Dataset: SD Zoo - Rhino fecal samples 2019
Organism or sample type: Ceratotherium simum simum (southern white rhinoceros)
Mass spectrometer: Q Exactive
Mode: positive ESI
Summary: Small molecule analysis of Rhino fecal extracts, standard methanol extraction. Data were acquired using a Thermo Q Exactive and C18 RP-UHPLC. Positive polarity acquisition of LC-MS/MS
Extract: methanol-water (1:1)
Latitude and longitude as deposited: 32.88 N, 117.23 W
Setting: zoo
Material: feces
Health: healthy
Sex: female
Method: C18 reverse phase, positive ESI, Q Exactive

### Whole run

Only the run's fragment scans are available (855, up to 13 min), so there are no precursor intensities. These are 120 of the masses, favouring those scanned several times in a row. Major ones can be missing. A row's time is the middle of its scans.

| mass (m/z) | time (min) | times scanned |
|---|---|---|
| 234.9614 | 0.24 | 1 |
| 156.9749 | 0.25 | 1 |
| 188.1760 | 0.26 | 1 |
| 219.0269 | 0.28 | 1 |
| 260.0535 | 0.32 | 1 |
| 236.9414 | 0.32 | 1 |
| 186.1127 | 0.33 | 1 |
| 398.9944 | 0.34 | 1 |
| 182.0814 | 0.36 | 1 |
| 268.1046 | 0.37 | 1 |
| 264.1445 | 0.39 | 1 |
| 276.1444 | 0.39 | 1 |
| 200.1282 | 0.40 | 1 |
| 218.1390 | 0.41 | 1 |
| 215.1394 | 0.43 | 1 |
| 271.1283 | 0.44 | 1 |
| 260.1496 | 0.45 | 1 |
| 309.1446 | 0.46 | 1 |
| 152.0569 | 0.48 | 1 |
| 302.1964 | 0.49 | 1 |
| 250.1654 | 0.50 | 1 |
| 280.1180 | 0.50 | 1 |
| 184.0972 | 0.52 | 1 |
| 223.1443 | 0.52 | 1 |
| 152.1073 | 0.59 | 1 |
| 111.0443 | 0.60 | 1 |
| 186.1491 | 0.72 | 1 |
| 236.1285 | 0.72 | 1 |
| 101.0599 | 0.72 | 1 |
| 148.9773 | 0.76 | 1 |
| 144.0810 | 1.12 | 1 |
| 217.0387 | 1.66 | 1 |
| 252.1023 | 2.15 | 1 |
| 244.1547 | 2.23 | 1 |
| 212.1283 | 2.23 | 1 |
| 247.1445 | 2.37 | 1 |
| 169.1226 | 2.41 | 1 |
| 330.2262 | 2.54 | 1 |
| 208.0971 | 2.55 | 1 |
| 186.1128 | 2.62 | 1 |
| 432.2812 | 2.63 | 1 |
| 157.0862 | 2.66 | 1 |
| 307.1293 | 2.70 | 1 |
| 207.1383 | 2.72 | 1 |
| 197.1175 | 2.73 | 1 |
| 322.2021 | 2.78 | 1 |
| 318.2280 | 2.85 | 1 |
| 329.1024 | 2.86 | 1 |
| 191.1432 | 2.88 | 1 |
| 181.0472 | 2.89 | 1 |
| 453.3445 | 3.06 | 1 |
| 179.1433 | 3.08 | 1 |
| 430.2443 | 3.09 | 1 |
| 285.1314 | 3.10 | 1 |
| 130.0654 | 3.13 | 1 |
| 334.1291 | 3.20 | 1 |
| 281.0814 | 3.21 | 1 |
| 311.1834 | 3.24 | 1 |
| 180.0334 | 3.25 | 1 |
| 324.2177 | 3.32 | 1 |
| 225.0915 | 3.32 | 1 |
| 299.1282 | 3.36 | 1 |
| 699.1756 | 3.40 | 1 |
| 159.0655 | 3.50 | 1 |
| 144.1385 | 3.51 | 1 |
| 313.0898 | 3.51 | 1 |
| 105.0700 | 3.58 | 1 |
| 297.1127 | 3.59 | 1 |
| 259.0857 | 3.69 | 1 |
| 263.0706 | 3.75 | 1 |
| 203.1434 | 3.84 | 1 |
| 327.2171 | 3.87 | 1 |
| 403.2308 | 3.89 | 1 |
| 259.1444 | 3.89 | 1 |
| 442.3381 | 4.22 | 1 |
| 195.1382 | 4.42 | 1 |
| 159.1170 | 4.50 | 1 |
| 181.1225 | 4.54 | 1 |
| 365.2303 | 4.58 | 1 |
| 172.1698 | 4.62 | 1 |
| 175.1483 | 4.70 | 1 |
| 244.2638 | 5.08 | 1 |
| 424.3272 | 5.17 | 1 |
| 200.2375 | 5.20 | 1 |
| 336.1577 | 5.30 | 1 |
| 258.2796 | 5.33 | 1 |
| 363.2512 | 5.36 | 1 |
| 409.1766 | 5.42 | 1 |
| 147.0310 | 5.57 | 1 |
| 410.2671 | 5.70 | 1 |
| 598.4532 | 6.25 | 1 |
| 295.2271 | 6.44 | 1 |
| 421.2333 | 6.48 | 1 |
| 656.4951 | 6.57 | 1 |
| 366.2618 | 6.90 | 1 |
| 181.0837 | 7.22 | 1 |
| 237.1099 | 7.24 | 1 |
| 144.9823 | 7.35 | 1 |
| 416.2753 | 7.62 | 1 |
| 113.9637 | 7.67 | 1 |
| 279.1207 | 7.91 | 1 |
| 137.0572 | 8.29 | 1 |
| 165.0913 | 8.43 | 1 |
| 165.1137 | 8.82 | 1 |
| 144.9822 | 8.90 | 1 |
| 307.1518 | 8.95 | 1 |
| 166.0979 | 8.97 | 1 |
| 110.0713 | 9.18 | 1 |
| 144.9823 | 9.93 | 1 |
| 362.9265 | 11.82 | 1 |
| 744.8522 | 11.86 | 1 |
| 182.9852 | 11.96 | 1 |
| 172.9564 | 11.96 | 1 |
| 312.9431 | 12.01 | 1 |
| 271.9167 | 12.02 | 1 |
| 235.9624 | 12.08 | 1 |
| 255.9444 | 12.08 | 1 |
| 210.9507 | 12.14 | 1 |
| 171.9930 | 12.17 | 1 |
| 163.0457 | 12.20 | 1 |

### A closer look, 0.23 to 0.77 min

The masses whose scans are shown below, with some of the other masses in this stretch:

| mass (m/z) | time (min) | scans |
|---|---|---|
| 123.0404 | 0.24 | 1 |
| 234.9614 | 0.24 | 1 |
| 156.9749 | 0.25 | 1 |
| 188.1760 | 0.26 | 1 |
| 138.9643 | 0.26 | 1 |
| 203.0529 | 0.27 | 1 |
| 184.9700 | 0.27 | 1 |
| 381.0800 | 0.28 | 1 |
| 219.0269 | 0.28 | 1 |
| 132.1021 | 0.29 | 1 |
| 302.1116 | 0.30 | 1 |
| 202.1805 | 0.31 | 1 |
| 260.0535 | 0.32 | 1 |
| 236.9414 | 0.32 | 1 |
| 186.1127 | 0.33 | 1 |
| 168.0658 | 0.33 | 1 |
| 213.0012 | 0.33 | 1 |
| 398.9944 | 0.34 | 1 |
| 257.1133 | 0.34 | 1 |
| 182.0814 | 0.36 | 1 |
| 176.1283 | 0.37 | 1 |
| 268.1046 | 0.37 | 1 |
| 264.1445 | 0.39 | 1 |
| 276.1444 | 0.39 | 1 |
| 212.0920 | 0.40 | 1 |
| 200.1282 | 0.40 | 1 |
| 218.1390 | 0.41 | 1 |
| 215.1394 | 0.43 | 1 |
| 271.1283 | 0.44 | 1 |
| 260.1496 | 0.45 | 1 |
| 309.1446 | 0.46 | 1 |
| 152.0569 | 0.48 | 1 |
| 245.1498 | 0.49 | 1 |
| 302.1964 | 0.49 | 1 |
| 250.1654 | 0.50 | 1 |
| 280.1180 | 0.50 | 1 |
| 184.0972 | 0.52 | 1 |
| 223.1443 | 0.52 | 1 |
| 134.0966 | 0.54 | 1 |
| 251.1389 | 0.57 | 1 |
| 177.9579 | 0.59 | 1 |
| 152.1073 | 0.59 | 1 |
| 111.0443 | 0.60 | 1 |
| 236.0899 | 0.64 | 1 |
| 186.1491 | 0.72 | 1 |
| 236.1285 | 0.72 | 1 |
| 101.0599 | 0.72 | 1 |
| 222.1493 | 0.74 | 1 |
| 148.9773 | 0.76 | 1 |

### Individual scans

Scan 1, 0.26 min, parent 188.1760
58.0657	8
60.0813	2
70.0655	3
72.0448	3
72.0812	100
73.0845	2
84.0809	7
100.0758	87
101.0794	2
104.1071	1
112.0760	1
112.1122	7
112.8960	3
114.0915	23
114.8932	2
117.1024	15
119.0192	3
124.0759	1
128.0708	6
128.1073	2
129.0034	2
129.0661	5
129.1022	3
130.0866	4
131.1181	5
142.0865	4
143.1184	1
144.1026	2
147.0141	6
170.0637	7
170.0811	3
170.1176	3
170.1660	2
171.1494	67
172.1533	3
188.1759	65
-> N8-Acetylspermidine, CC(=O)NCCCCNCCCN; C9H21N3O, [M+H]+. No standard was run. Confidence 0.92. Likely class: Carboximidic acids and derivatives.
Peak formulas, by exact mass:
58.0657 C3H8N+
72.0812 C4H10N+
84.0809 C5H10N+
100.0758 C5H10NO+ loss of C4H12N2
112.1122 C7H14N+ loss of C2H8N2O
114.0915 C6H12NO+ loss of C3H10N2
117.1024 C5H13N2O+ loss of C4H9N
131.1181 C6H15N2O+ loss of C3H7N
171.1494 C9H19N2O+ loss of NH3
188.1759 C9H22N3O+ precursor
Structure candidates for C9H21N3O [M+H]+, most likely first:
N8-Acetylspermidine, CC(=O)NCCCCNCCCN 92%
something else 8%

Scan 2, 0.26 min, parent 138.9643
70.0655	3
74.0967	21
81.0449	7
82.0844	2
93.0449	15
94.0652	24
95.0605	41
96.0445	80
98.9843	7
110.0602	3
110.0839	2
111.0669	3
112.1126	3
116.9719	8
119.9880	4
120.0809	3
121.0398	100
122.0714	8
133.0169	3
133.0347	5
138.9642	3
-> No annotation.

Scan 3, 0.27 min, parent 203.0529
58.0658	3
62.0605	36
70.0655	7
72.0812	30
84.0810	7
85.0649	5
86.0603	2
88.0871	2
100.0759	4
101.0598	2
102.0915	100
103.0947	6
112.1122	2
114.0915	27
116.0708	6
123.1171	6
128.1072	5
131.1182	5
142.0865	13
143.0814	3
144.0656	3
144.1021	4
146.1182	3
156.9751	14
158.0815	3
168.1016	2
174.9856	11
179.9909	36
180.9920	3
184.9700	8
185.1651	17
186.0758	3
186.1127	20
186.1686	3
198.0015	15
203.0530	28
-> Best ion formula, uncertain: C6H12NaO6+. Much of the strong signal is not assigned to this ion.

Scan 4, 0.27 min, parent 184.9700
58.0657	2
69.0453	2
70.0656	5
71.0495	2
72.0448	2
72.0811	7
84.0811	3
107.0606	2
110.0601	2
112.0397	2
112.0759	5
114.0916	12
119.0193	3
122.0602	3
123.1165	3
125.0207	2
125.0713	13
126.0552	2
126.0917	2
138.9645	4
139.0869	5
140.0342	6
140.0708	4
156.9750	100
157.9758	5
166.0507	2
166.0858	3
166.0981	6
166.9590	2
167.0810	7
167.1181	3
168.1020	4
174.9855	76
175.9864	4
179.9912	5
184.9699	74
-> Reads as inorganic or metal-containing ion. A better scan would help confirm this. Confidence 0.78.

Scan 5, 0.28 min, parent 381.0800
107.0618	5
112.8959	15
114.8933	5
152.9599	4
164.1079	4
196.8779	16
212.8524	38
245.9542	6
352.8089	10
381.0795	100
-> Reads as inorganic or metal-containing ion. Confidence 0.80.

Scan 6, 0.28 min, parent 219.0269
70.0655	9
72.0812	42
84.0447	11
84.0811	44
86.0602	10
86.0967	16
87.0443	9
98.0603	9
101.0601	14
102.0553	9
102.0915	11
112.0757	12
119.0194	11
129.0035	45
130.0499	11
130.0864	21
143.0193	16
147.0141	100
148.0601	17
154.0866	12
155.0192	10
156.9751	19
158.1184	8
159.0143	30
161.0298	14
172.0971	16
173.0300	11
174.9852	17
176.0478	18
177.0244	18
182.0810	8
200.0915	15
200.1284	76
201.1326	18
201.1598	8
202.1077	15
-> Fragments with one fitting formula: 130.0499 C5H8NO3+, 102.0553 C4H8NO2+, 86.0602 C4H8NO+, 84.0447 C4H6NO+, 70.0655 C4H8N+.

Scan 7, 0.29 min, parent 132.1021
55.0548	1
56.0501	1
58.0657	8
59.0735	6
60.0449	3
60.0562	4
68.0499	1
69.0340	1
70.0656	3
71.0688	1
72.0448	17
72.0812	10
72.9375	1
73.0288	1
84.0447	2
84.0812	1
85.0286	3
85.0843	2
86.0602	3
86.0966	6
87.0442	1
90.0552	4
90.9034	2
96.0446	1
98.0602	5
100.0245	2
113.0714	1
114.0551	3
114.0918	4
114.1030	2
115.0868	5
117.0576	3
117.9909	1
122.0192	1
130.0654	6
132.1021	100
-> C6H14NO2+; most likely C6H13NO2 as [M+H]+. No structure assigned. Confidence 0.77.
Peak formulas, by exact mass:
55.0548 C4H7+ loss of C2H7NO2
56.0501 C3H6N+ loss of C3H8O2
58.0657 C3H8N+ loss of C3H6O2
60.0449 C2H6NO+ loss of C4H8O
68.0499 C4H6N+
69.0340 C4H5O+
70.0656 C4H8N+ loss of C2H6O2
72.0448 C3H6NO+ loss of C3H8O
72.0812 C4H10N+ loss of C2H4O2
73.0288 C3H5O2+ loss of C3H9N
84.0447 C4H6NO+
84.0812 C5H10N+ loss of CH4O2
86.0602 C4H8NO+ loss of C2H6O
86.0966 C5H12N+ loss of CH2O2
87.0442 C4H7O2+ loss of C2H7N
90.0552 C3H8NO2+ loss of C3H6
98.0602 C5H8NO+
114.0918 C6H12NO+ loss of H2O
132.1021 C6H14NO2+ precursor

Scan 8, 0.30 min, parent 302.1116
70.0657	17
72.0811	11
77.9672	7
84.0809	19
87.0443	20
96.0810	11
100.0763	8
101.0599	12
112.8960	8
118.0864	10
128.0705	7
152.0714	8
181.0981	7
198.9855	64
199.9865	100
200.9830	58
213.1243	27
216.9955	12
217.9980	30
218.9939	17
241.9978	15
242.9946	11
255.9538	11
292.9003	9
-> Fragments with one fitting formula: 152.0714 C8H10NO2+, 128.0705 C6H10NO2+, 118.0864 C5H12NO2+, 101.0599 C5H9O2+, 100.0763 C5H10NO+, 96.0810 C6H10N+, 87.0443 C4H7O2+, 84.0809 C5H10N+, 72.0811 C4H10N+, 70.0657 C4H8N+.

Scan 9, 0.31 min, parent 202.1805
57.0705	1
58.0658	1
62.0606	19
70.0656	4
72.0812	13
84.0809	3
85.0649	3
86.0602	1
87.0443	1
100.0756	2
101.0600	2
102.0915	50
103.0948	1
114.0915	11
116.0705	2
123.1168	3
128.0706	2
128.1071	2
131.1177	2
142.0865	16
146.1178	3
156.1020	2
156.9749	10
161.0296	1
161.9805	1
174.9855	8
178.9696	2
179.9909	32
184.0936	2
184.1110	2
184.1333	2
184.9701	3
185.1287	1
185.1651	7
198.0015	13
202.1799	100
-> Likely 4-Hydroxy-1-(2-hydroxyethyl)-2,2,6,6-tetramethylpiperidine, CC1(C)CC(O)CC(C)(C)N1CCO or a close isomer (C11H23NO2, [M+H]+). Confidence 0.70.
Peak formulas, by exact mass:
62.0606 C2H8NO+
70.0656 C4H8N+
72.0812 C4H10N+
84.0809 C5H10N+
85.0649 C5H9O+
100.0756 C5H10NO+
102.0915 C5H12NO+
114.0915 C6H12NO+ loss of C5H12O
116.0705 C5H10NO2+ loss of C6H14
123.1168 C9H15+
146.1178 C7H16NO2+ loss of C4H8
202.1799 C11H24NO2+ precursor
Structure candidates for C11H23NO2 [M+H]+, most likely first:
4-Hydroxy-1-(2-hydroxyethyl)-2,2,6,6-tetramethylpiperidine, CC1(C)CC(O)CC(C)(C)N1CCO 44%
1-(2-hydroxyethyl)-2,2,5,5-tetramethylpiperidin-4-ol, CC1(C)CN(CCO)C(C)(C)CC1O 7%
2,2-diethyl-1-hydroxy-6,6-dimethylpiperidin-4-ol, CCC1(CC)CC(O)CC(C)(C)N1O 3%
1-hydroxy-2,2,6-trimethyl-6-propylpiperidin-4-ol, CCCC1(C)CC(O)CC(C)(C)N1O 3%
something else 43%

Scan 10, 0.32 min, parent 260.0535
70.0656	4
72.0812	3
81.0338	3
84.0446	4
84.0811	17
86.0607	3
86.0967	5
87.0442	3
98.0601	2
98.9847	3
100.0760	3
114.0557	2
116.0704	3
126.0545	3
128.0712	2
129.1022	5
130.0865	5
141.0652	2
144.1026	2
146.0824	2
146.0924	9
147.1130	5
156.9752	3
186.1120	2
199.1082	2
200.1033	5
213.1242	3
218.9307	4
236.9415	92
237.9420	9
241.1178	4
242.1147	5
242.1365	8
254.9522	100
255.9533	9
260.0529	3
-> Best ion formula, uncertain: C6H15NO8P+. The call may need more than this one scan. Much of the strong signal is not assigned to this ion.

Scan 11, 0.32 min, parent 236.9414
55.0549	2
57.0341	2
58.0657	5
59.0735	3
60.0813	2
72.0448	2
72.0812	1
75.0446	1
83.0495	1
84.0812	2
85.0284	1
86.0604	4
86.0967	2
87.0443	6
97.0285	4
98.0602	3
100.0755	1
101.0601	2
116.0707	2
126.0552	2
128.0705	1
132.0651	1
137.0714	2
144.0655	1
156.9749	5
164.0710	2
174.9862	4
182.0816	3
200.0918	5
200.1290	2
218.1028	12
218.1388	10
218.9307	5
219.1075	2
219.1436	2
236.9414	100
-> Reads as inorganic or metal-containing ion. A better scan would help confirm this. Confidence 0.78.

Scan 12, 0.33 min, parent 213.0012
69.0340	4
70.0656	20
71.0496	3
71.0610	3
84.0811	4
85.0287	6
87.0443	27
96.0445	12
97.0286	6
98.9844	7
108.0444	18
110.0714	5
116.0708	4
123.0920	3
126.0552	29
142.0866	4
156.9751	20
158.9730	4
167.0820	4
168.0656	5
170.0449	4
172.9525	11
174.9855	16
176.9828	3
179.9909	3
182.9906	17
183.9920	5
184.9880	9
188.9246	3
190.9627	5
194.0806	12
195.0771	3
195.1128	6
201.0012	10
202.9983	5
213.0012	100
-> Precursor loses CH2O to 182.9906. Fragments with one fitting formula: 85.0287 C4H5O2+.

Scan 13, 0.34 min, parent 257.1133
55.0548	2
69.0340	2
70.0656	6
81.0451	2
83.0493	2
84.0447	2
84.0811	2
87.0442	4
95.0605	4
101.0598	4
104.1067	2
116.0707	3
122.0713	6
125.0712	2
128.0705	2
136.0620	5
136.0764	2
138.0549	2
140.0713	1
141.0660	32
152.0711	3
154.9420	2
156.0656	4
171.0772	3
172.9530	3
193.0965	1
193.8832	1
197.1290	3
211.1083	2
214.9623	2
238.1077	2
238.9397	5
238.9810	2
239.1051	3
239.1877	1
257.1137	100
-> Best ion formula, uncertain: C11H17N2O5+. A better scan would help confirm this. Confidence 0.74.
Peak formulas, by exact mass:
55.0548 C4H7+
69.0340 C4H5O+
70.0656 C4H8N+
81.0451 C4H5N2+
83.0493 C5H7O+
84.0447 C4H6NO+
84.0811 C5H10N+
87.0442 C4H7O2+
95.0605 C5H7N2+
101.0598 C5H9O2+
104.1067 C5H14NO+
116.0707 C5H10NO2+
125.0712 C6H9N2O+
128.0705 C6H10NO2+
136.0764 C8H10NO+
138.0549 C7H8NO2+
140.0713 C7H10NO2+
141.0660 C6H9N2O2+
152.0711 C8H10NO2+
156.0656 C7H10NO3+
171.0772 C7H11N2O3+ loss of C4H6O2
211.1083 C10H15N2O3+ loss of CH2O2
257.1137 C11H17N2O5+ precursor

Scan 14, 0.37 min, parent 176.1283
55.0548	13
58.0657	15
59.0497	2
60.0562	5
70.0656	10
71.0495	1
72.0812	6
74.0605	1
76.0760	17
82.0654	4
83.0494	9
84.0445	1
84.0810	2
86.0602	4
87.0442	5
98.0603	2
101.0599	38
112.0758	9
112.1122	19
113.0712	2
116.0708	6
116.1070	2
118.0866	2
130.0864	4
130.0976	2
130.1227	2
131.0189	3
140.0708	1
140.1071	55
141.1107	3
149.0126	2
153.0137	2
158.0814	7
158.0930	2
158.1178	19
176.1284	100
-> [M+H]+ of C8H17NO3; best candidate, uncertain: 5-(2-hydroxypropylamino)pentanoic acid, CC(O)CNCCCCC(=O)O. Confidence 0.61.
Peak formulas, by exact mass:
55.0548 C4H7+
58.0657 C3H8N+
70.0656 C4H8N+
72.0812 C4H10N+
76.0760 C3H10NO+
82.0654 C5H8N+
83.0494 C5H7O+
84.0810 C5H10N+ loss of C3H8O3
86.0602 C4H8NO+ loss of C4H10O2
87.0442 C4H7O2+ loss of C4H11NO
98.0603 C5H8NO+
101.0599 C5H9O2+ loss of C3H9NO
112.0758 C6H10NO+
112.1122 C7H14N+ loss of CH2O2 + H2O
116.0708 C5H10NO2+ loss of C3H8O
130.0864 C6H12NO2+ loss of C2H6O
130.1227 C7H16NO+ loss of CH2O2
140.1071 C8H14NO+ loss of 2 H2O
158.1178 C8H16NO2+ loss of H2O
176.1284 C8H18NO3+ precursor
Structure candidates for C8H17NO3 [M+H]+, most likely first:
5-(2-hydroxypropylamino)pentanoic acid, CC(O)CNCCCCC(=O)O 61%
5-(3-hydroxypropylamino)pentanoic acid, O=C(O)CCCCNCCCO 9%
something else 30%

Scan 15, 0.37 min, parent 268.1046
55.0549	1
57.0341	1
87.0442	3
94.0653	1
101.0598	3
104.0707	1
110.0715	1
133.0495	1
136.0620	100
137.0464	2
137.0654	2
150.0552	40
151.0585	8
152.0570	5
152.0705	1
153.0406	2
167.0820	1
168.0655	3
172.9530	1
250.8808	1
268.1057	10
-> [M+H]+ of C10H13N5O4, probably Adenosine, Nc1ncnc2c1ncn2C1OC(CO)C(O)C1O. Confidence 0.76. Likely class: Purine nucleosides.
Peak formulas, by exact mass:
136.0620 C5H6N5+ protonated adenine
150.0552 C8H8NO2+
268.1057 C10H14N5O4+ precursor
Structure candidates for C10H13N5O4 [M+H]+, most likely first:
Adenosine, Nc1ncnc2c1ncn2C1OC(CO)C(O)C1O 76%
something else 24%

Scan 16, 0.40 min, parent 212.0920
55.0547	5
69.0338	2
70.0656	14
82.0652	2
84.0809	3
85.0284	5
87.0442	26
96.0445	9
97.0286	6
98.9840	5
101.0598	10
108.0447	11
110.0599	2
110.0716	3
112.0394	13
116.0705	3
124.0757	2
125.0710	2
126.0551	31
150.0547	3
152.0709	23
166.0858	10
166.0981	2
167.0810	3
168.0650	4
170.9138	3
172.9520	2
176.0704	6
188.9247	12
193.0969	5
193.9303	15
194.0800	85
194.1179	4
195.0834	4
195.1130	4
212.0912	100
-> C10H14NO4+; most likely C10H13NO4 as [M+H]+. No structure assigned. Confidence 0.88.
Peak formulas, by exact mass:
55.0547 C4H7+
70.0656 C4H8N+
85.0284 C4H5O2+
87.0442 C4H7O2+
96.0445 C5H6NO+
97.0286 C5H5O2+
101.0598 C5H9O2+
108.0447 C6H6NO+
112.0394 C5H6NO2+
126.0551 C6H8NO2+ loss of C4H6O2
152.0709 C8H10NO2+ loss of C2H4O2
166.0858 C9H12NO2+ loss of CH2O2
168.0650 C8H10NO3+ loss of C2H4O
176.0704 C10H10NO2+ loss of 2 H2O
212.0912 C10H14NO4+ precursor
Structure candidates for C10H13NO4 [M+H]+, most likely first:
4-[2-formyl-5-(hydroxymethyl)pyrrol-1-yl]butanoic acid, O=Cc1ccc(CO)n1CCCC(=O)O 31%
something else 69%

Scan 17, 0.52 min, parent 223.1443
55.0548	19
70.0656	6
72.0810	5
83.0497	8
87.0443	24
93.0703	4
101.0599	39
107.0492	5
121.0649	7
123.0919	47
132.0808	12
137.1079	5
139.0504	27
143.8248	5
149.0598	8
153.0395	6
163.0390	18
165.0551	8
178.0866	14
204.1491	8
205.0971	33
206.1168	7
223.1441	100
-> The ion is C12H19N2O2+. Confidence 0.91.
Peak formulas, by exact mass:
55.0548 C4H7+
70.0656 C4H8N+
72.0810 C4H10N+
83.0497 C5H7O+
87.0443 C4H7O2+
93.0703 C7H9+
101.0599 C5H9O2+
107.0492 C7H7O+
121.0649 C8H9O+
123.0919 C7H11N2+
132.0808 C9H10N+ loss of C3H9NO2
137.1079 C8H13N2+ loss of C4H6O2
139.0504 C6H7N2O2+ loss of C6H12
149.0598 C9H9O2+ loss of C3H10N2
178.0866 C10H12NO2+ loss of C2H7N
223.1441 C12H19N2O2+ precursor

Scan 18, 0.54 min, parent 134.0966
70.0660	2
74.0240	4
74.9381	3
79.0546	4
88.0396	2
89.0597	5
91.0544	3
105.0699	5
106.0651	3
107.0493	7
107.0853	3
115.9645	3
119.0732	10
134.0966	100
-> The ion is C9H12N+. Confidence 1.00.
Peak formulas, by exact mass:
70.0660 C4H8N+ loss of C5H4
79.0546 C6H7+ loss of C3H5N
91.0544 C7H7+ loss of C2H5N
105.0699 C8H9+ loss of CH3N
106.0651 C7H8N+ loss of C2H4
107.0853 C8H11+ loss of HCN
119.0732 C8H9N+•
134.0966 C9H12N+ precursor
Structure candidates, most likely first:
Halostachine, CNCC(O)c1ccccc1 as [M+H-H2O]+ 8%
2-methyl-1H-azonine, Cc1ccccccc[nH]1 as [M+H]+ 6%
3-methyl-1H-azonine, Cc1cccccc[nH]c1 as [M+H]+ 4%
something else 82%

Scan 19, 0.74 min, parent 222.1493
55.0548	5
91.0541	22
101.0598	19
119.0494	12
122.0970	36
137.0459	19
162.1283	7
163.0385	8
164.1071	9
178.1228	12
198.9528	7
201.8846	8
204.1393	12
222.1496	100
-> The ion is C13H20NO2+. Confidence 0.99.
Peak formulas, by exact mass:
55.0548 C4H7+
91.0541 C7H7+
101.0598 C5H9O2+
119.0494 C8H7O+
122.0970 C8H12N+
162.1283 C11H16N+ loss of C2H4O2
164.1071 C10H14NO+ loss of C3H6O
178.1228 C11H16NO+ loss of C2H4O
204.1393 C13H18NO+ loss of H2O
222.1496 C13H20NO2+ precursor

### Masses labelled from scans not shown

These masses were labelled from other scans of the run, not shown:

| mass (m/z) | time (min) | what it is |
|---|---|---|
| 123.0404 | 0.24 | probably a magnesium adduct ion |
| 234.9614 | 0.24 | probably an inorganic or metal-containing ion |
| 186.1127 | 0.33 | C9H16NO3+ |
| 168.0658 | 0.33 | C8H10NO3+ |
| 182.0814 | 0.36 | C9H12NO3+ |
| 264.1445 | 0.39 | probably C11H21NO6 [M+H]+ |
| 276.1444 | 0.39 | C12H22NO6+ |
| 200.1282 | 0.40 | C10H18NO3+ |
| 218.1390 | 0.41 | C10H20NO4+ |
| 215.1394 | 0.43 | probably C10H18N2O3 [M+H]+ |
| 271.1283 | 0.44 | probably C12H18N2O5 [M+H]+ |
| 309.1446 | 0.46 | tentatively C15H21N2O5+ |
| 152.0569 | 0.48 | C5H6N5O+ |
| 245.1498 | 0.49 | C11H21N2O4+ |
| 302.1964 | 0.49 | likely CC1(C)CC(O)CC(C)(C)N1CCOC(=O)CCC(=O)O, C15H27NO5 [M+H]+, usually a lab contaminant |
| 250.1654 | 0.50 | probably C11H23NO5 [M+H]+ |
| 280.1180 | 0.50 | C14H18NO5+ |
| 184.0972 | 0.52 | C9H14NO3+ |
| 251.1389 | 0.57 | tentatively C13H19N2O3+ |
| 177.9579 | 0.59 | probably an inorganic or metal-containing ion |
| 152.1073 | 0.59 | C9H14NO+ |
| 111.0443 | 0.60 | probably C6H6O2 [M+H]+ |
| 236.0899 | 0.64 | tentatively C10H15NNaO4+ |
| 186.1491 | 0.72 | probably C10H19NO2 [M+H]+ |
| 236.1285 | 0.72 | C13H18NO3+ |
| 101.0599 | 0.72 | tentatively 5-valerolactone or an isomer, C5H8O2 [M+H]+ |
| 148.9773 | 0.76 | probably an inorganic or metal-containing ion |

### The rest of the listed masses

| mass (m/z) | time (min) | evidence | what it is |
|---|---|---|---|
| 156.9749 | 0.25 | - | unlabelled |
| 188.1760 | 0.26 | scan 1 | N8-Acetylspermidine, C9H21N3O [M+H]+ |
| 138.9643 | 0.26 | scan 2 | unlabelled |
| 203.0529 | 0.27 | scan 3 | tentatively C6H12NaO6+ (the spectrum may be mixed) |
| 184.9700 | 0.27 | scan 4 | probably an inorganic or metal-containing ion |
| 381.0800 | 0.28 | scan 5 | probably an inorganic or metal-containing ion |
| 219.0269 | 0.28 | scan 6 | unlabelled |
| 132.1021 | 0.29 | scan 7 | probably C6H13NO2 [M+H]+ |
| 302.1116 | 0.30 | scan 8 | unlabelled |
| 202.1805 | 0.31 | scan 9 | likely 4-Hydroxy-1-(2-hydroxyethyl)-2,2,6,6-tetramethylpiperidine or an isomer, C11H23NO2 [M+H]+, usually a lab contaminant |
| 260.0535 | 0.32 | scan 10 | tentatively C6H15NO8P+ (the spectrum may be mixed) |
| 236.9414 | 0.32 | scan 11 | probably an inorganic or metal-containing ion |
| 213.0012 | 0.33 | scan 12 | unlabelled |
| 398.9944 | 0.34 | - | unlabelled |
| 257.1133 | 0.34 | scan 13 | tentatively C11H17N2O5+ |
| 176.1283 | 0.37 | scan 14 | tentatively 5-(2-hydroxypropylamino)pentanoic acid, C8H17NO3 [M+H]+ |
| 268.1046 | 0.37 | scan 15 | likely Adenosine, C10H13N5O4 [M+H]+ |
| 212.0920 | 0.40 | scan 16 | probably C10H13NO4 [M+H]+ |
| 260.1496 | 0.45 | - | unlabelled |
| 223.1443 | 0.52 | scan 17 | C12H19N2O2+ |
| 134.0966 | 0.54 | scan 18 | C9H12N+ |
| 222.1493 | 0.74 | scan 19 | C13H20NO2+ |